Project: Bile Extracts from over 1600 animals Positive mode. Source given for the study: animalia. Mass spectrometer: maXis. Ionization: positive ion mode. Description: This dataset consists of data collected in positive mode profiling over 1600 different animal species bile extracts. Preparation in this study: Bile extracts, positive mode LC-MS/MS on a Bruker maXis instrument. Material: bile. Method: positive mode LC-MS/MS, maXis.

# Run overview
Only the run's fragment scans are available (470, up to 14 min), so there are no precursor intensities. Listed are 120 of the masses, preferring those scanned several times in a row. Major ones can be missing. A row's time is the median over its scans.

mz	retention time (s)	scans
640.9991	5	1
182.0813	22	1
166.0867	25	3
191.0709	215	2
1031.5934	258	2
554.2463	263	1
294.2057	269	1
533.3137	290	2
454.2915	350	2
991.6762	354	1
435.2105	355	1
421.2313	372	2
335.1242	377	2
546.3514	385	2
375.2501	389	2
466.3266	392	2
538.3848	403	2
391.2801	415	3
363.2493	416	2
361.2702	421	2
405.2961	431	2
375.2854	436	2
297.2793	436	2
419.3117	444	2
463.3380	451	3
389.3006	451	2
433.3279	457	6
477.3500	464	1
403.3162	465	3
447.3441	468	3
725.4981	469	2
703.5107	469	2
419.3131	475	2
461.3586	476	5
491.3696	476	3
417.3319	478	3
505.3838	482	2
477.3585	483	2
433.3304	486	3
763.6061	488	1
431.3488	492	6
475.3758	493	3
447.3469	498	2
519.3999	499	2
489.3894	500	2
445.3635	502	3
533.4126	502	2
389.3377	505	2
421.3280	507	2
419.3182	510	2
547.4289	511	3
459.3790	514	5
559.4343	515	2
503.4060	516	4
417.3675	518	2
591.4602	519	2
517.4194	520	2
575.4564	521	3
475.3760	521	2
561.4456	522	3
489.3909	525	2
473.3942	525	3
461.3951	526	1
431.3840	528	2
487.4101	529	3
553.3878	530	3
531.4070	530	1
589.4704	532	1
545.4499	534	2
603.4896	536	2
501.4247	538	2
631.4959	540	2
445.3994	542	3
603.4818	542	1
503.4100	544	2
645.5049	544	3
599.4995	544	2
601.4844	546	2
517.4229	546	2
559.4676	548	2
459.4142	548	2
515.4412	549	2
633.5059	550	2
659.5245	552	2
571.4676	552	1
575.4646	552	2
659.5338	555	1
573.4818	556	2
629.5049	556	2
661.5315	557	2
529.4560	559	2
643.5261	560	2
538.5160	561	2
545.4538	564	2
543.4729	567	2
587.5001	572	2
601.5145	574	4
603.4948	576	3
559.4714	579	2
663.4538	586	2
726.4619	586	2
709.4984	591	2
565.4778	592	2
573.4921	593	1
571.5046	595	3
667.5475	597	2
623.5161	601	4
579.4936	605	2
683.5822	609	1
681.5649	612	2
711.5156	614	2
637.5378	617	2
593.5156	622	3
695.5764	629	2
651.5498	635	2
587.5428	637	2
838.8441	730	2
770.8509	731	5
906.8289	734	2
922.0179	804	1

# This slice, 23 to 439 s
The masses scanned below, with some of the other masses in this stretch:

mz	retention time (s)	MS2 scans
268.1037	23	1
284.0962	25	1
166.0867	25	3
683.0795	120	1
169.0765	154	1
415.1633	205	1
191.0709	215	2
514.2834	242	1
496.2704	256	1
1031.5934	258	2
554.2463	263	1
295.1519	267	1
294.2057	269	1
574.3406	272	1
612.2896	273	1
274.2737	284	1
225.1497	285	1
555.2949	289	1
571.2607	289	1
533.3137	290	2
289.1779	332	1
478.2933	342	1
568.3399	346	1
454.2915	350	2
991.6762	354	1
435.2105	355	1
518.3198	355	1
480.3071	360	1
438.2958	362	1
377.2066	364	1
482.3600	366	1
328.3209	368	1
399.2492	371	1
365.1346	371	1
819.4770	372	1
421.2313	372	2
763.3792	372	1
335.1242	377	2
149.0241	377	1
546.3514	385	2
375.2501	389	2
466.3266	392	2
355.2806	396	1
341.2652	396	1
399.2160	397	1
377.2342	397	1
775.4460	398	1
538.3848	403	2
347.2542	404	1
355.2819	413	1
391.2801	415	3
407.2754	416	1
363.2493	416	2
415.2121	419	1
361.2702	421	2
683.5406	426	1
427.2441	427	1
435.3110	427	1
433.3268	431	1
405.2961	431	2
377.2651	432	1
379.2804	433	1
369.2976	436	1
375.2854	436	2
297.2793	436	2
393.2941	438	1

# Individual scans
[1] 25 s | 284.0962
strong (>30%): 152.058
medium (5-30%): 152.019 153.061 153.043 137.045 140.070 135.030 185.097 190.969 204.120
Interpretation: Ion C10H14N5O5+, likely [M+H]+ of C10H13N5O5; structure open. Class: Purine nucleosides. This scan alone may not settle the call.
Structure candidates for C10H13N5O5 [M+H]+, most likely first:
- Guanosine, Nc1nc2c(ncn2C2OC(CO)C(O)C2O)c(=O)[nH]1 (0.35)
- something else (0.65)
Peaks:
- 135.030 C5H3N4O+
- 140.070 C7H10NO2+

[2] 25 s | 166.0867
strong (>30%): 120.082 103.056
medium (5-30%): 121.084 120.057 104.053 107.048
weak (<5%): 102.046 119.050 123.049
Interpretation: Ion formula probably C9H12NO2+. This scan alone may not settle the call.

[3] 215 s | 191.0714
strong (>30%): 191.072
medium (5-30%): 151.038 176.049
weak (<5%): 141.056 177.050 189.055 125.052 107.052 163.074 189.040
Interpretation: Composition C11H11O3+; not identified further. This scan alone may not settle the call.

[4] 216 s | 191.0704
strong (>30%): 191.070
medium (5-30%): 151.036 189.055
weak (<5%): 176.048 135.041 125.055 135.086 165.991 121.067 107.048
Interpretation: Ion formula probably C11H11O3+.

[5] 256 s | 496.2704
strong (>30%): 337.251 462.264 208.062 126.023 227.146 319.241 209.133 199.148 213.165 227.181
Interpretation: [M+H-H2O]+ of C26H43NO7S; probably CC(CCC(=O)NCCS(=O)(=O)O)C1CCC2C3C(O)CC4CC(O)CCC4(C)C3CC(=O)C12C or a near isomer.
Peaks:
- 126.023 C2H8NO3S+
- 199.148 C15H19+
- 208.062 C7H14NO4S+
- 209.133 C16H17+
- 227.146 C13H23OS+
- 319.241 C24H31+
- 337.251 C24H33O+

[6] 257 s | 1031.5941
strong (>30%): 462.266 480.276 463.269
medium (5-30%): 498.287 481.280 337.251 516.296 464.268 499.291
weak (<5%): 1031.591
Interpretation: Composition C52H91N2O14S2+; not identified further. Class: Steroids and steroid derivatives.

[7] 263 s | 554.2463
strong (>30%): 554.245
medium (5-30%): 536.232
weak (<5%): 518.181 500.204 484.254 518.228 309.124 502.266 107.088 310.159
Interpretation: Ion formula probably C29H36N3O8+. This scan alone may not settle the call.
Peaks:
- 309.124 C18H17N2O3+
- 500.204 C25H30N3O8+ loss of C4H6
- 518.228 C29H32N3O6+ loss of 2 H2O
- 554.245 precursor

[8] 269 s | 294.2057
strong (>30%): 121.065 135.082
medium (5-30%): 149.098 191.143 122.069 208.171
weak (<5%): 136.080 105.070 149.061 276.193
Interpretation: Composition C17H28NO3+; not identified further. This scan alone may not settle the call.
Peaks:
- 121.065 C8H9O+
- 191.143 C13H19O+

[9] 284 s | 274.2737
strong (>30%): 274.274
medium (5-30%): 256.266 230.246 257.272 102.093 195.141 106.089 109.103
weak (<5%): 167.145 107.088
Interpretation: Ion C16H36NO2+, likely [M+H]+ of C16H35NO2; structure open.

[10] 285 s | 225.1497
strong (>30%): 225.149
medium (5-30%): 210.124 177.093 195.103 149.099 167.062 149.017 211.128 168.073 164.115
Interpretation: Composition C13H21O3+; not identified further. This scan alone may not settle the call.

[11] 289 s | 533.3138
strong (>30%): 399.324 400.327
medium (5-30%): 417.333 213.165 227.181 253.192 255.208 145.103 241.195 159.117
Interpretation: Composition C27H49O8S+; not identified further. Some main peaks are unassigned, so the spectrum may be mixed.

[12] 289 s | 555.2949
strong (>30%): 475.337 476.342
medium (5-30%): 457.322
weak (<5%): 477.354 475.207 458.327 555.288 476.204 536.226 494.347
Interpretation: Tentatively CC(CCCC(C)(O)COS(=O)(=O)O)C1CCC2C3C(O)CC4CC(O)CCC4(C)C3CC(O)C12C or a related isomer (C27H48O8S, [M+Na]+). Class: Steroids and steroid derivatives. This scan alone may not settle the call.
Peaks:
- 475.337 C27H48NaO5+ loss of SO3

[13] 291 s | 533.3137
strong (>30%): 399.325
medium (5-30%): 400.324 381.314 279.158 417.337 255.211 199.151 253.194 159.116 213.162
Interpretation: Comes out with scan 12, and the two masses fit one molecule, C27H48O8S, as [M+Na]+ there and [M+H]+ here. So this ion is probably C27H49O8S+.

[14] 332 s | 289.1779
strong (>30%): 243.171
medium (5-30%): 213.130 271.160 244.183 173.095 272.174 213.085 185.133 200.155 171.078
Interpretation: Precursor loses CH2O2 to 243.171.

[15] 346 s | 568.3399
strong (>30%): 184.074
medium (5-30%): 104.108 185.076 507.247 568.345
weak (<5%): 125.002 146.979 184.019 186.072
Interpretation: Likely the lipid LPC 22:6 (C30H50NO7P, [M+H]+).
Peaks:
- 104.108 C5H14NO+
- 184.074 C5H15NO4P+
- 568.345 precursor

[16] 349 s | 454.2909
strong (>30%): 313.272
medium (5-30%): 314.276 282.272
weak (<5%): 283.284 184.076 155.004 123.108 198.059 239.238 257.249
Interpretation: Fragments are those of a lysophosphatidylethanolamine. Mass fits LPE 16:0, C21H44NO7P, as [M+H]+.
Peaks:
- 313.272 C19H37O3+

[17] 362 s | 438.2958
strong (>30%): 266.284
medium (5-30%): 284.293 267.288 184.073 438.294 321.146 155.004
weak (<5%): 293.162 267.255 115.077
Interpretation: A weak lead: LPE O-16:1, C21H44NO6P, [M+H]+.
Peaks:
- 184.073 C5H15NO4P+
- 266.284 C18H36N+
- 284.293 C18H38NO+
- 438.294 precursor

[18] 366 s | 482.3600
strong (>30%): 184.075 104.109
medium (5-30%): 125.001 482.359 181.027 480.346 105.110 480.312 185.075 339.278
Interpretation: Composition C24H53NO6P+; not identified further.

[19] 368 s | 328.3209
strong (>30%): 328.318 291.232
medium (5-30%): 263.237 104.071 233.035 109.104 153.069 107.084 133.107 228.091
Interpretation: Ion formula probably C20H42NO2+.

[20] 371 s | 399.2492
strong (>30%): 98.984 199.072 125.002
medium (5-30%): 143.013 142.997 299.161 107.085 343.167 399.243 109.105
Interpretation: [M+H]+ of C18H39O7P; best candidate, uncertain: Tri(butoxyethyl)phosphate, CCCCOCCOP(=O)(OCCOCCCC)OCCOCCCC. Class: Organic phosphoric acids and derivatives.
Structure candidates for C18H39O7P [M+H]+, most likely first:
- Tri(butoxyethyl)phosphate, CCCCOCCOP(=O)(OCCOCCCC)OCCOCCCC (0.65)
- tris[1-(2-methylpropoxy)ethyl] phosphate, CC(C)COC(C)OP(=O)(OC(C)OCC(C)C)OC(C)OCC(C)C (0.19)
- something else (0.16)
Peaks:
- 98.984 H4O4P+
- 107.085 C8H11+
- 199.072 C6H16O5P+
- 299.161 C12H28O6P+

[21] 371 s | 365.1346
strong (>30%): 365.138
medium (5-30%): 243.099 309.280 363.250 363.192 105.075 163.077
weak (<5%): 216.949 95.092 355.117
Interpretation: Ion formula probably C20H22NaO5+. This scan alone may not settle the call.

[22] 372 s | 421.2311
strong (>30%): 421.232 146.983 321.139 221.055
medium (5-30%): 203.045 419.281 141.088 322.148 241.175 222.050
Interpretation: Elutes with scan 20, and together they fit one molecule, C18H39O7P, as [M+H]+ there and [M+Na]+ here. That would make the ion C18H39NaO7P+.
Peaks:
- 141.088 C6H14NaO2+
- 146.983 C4H4O4P+
- 421.232 precursor

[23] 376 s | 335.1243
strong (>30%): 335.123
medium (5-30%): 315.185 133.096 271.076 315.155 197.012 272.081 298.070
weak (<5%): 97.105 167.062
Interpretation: Ion formula probably C19H20NaO4+. This ion alone may not settle the call.

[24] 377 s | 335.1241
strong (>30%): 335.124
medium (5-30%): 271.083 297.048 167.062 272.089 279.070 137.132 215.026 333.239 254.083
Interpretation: Ion formula probably C19H20NaO4+. This ion alone may not settle the call.

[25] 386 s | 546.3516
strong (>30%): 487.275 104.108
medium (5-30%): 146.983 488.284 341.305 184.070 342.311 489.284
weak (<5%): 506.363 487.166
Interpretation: A weak lead: LPC 18:0, C26H54NO7P, [M+Na]+.
Peaks:
- 104.108 C5H14NO+
- 341.305 C21H41O3+
- 487.275 C23H45NaO7P+ loss of C3H9N

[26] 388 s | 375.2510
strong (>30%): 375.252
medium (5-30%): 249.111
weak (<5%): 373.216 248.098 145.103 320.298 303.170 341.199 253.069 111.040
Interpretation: Ion formula probably C23H35O4+. This scan alone may not settle the call.

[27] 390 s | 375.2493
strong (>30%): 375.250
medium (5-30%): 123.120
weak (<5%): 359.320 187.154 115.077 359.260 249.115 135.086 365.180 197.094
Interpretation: Ion formula probably C23H35O4+. This scan alone may not settle the call.

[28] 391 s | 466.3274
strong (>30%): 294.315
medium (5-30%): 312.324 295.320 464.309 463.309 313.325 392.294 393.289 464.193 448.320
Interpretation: Ion C23H49NO6P+, likely [M+H]+ of C23H48NO6P; structure open.
Structure candidates for C23H48NO6P [M+H]+, most likely first:
- CCCCCCCCC=CCCCCCCCCNCCOP(=O)(O)OCC(O)CO (in silico) (0.09)
- something else (0.91)
Peaks:
- 294.315 C20H40N+
- 312.324 C20H42NO+
- 392.294 C20H43NO4P+ loss of C3H6O2
- 448.320 C23H47NO5P+ loss of H2O

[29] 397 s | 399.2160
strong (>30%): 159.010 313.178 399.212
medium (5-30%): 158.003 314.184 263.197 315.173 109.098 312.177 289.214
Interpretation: Ion formula probably C19H36NaO5S+. This scan alone may not settle the call.
Peaks:
- 159.010 C6H7O3S+
- 263.197 C15H28NaO2+
- 399.212 precursor

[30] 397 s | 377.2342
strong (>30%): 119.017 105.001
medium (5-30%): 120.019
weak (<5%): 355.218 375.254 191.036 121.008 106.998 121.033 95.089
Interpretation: Ion C19H37O5S+, likely [M+H]+ of C19H36O5S; structure open. Class: Carboxylic acids and derivatives. This scan alone may not settle the call.
Peaks:
- 105.001 C3H5O2S+
- 119.017 C4H7O2S+

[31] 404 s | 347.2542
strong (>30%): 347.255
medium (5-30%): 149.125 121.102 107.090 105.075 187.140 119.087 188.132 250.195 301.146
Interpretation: Ion formula probably C22H35O3+. This scan alone may not settle the call.

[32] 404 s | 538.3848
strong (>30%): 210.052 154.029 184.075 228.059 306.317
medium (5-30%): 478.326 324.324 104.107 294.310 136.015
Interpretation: Level 3: LPC 19:0 | C27H56NO7P | [M+H]+.
Peaks:
- 104.107 C5H14NO+
- 136.015 C3H7NO3P+
- 184.075 C12H10NO+
- 210.052 C6H13NO5P+
- 306.317 C21H40N+
- 324.324 C21H42NO+
- 478.326 C24H49NO6P+ loss of C3H8O

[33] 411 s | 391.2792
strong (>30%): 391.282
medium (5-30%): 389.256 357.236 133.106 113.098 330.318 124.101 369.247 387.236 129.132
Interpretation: Likely siloxane background ion. This scan alone may not settle the call.

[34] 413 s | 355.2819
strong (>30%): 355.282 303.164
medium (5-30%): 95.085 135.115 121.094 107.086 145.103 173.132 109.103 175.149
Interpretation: Composition C21H39O4+; not identified further. This scan alone may not settle the call.

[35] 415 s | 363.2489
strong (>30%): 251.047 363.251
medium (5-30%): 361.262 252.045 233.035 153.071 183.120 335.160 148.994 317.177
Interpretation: Ion formula probably C20H36NaO4+. This scan alone may not settle the call. Some main peaks are unassigned, so the spectrum may be mixed.

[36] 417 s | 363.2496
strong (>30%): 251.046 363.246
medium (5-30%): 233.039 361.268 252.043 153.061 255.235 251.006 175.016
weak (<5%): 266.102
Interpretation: Ion formula probably C20H36NaO4+. This scan alone may not settle the call. Some main peaks are unassigned, so the spectrum may be mixed.

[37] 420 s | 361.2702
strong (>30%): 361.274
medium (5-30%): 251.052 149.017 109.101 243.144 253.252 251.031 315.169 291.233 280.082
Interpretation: Ion formula probably C23H37O3+. Possibly formed in the source.

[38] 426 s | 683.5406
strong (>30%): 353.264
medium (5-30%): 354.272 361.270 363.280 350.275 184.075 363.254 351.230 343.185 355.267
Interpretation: Composition C38H76NaO8+; not identified further. This scan alone may not settle the call.
Peaks:
- 353.264 C19H38NaO4+
- 363.254 C22H35O4+

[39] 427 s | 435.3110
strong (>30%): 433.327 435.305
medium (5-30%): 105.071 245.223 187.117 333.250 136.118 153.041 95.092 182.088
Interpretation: By mass alone: 105.071 C8H9+.

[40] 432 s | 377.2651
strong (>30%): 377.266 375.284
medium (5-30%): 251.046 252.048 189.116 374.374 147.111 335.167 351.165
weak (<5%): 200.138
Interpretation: By mass alone: 147.111 C6H15N2O2+.

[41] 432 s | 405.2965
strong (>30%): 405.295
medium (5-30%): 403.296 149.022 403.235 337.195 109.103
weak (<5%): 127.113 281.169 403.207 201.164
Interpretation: By mass alone: 127.113 C8H15O+.

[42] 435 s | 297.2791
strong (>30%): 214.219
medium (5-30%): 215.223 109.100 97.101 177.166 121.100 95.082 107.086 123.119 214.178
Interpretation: Ion formula probably C19H37O2+. Some main peaks are unassigned, so the spectrum may be mixed.

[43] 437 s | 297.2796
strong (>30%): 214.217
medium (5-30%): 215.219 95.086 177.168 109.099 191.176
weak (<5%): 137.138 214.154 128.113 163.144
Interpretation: Ion formula probably C19H37O2+. This scan alone may not settle the call. Some main peaks are unassigned, so the spectrum may be mixed.

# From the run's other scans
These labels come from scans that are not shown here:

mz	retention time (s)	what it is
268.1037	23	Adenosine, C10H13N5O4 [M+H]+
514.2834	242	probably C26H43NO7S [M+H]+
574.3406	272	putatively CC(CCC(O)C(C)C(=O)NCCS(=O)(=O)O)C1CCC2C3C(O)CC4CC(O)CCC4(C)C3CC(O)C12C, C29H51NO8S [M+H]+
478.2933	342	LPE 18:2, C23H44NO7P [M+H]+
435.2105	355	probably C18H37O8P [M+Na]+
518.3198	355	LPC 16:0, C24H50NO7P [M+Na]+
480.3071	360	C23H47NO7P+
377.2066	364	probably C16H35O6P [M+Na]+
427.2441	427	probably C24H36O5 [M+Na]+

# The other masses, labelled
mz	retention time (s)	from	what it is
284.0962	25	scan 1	probably C10H13N5O5 [M+H]+
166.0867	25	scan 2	tentatively C9H12NO2+
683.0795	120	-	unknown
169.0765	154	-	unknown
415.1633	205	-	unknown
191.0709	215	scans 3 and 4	probably C11H11O3+
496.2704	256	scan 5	likely CC(CCC(=O)NCCS(=O)(=O)O)C1CCC2C3C(O)CC4CC(O)CCC4(C)C3CC(=O)C12C or an isomer, C26H43NO7S [M+H-H2O]+
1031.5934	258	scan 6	C52H91N2O14S2+
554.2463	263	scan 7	tentatively C29H36N3O8+
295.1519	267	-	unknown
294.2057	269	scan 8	probably C17H28NO3+
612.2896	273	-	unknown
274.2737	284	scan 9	probably C16H35NO2 [M+H]+
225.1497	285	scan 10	probably C13H21O3+
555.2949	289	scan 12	tentatively CC(CCCC(C)(O)COS(=O)(=O)O)C1CCC2C3C(O)CC4CC(O)CCC4(C)C3CC(O)C12C or an isomer, C27H48O8S [M+Na]+
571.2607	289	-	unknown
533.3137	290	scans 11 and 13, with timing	probably [M+H]+ of the molecule that gives 555.2949 (C27H48O8S)
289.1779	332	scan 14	unknown
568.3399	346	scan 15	likely LPC 22:6, C30H50NO7P [M+H]+
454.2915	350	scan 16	LPE 16:0, C21H44NO7P [M+H]+
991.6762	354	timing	probably [2M+H]+ of the molecule that gives 518.3198 (LPC 16:0)
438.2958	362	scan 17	tentatively LPE O-16:1, C21H44NO6P [M+H]+
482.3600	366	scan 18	probably C24H53NO6P+
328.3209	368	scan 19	tentatively C20H42NO2+
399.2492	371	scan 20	tentatively Tri(butoxyethyl)phosphate, C18H39O7P [M+H]+, usually a lab contaminant
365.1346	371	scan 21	tentatively C20H22NaO5+
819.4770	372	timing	probably [2M+Na]+ of the molecule that gives 399.2492 (tentatively Tri(butoxyethyl)phosphate), usually a lab contaminant
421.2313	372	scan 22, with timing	probably [M+Na]+ of the molecule that gives 399.2492 (tentatively Tri(butoxyethyl)phosphate), usually a lab contaminant
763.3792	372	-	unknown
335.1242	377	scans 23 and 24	tentatively C19H20NaO4+
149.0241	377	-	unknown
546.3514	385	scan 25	tentatively LPC 18:0, C26H54NO7P [M+Na]+
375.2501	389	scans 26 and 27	tentatively C23H35O4+
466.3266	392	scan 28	probably C23H48NO6P [M+H]+
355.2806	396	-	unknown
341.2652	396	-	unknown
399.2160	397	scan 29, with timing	probably [M+Na]+ of the molecule that gives 377.2342 (C19H36O5S)
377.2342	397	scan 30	probably C19H36O5S [M+H]+
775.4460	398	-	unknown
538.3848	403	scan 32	LPC 19:0, C27H56NO7P [M+H]+
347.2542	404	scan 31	tentatively C22H35O3+
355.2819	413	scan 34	probably C21H39O4+
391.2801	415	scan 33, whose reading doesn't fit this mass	unknown
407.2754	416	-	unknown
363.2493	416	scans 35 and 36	tentatively C20H36NaO4+ (the spectrum may be mixed)
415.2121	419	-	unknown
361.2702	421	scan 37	tentatively C23H37O3+
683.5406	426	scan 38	probably C38H76NaO8+
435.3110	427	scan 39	unknown
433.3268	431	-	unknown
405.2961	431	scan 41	unknown
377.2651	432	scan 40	unknown
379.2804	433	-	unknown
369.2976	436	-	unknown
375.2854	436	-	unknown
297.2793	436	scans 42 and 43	tentatively C19H37O2+ (the spectrum may be mixed)
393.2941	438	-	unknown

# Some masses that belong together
- At 289 s, 2 masses probably come from one molecule, tentatively CC(CCCC(C)(O)COS(=O)(=O)O)C1CCC2C3C(O)CC4CC(O)CCC4(C)C3CC(O)C12C or an isomer (C27H48O8S): 555.2949 [M+Na]+ and 533.3137 [M+H]+.
- At 355 s, 2 masses probably come from one molecule, LPC 16:0 (C24H50NO7P): 518.3198 [M+Na]+ and 991.6762 [2M+H]+.
- At 371 s, 3 masses probably come from one molecule, tentatively Tri(butoxyethyl)phosphate (C18H39O7P), usually a lab contaminant: 399.2492 [M+H]+, 421.2313 [M+Na]+ and 819.4770 [2M+Na]+.
- At 397 s, 2 masses probably come from one molecule, C19H36O5S: 377.2342 [M+H]+ and 399.2160 [M+Na]+.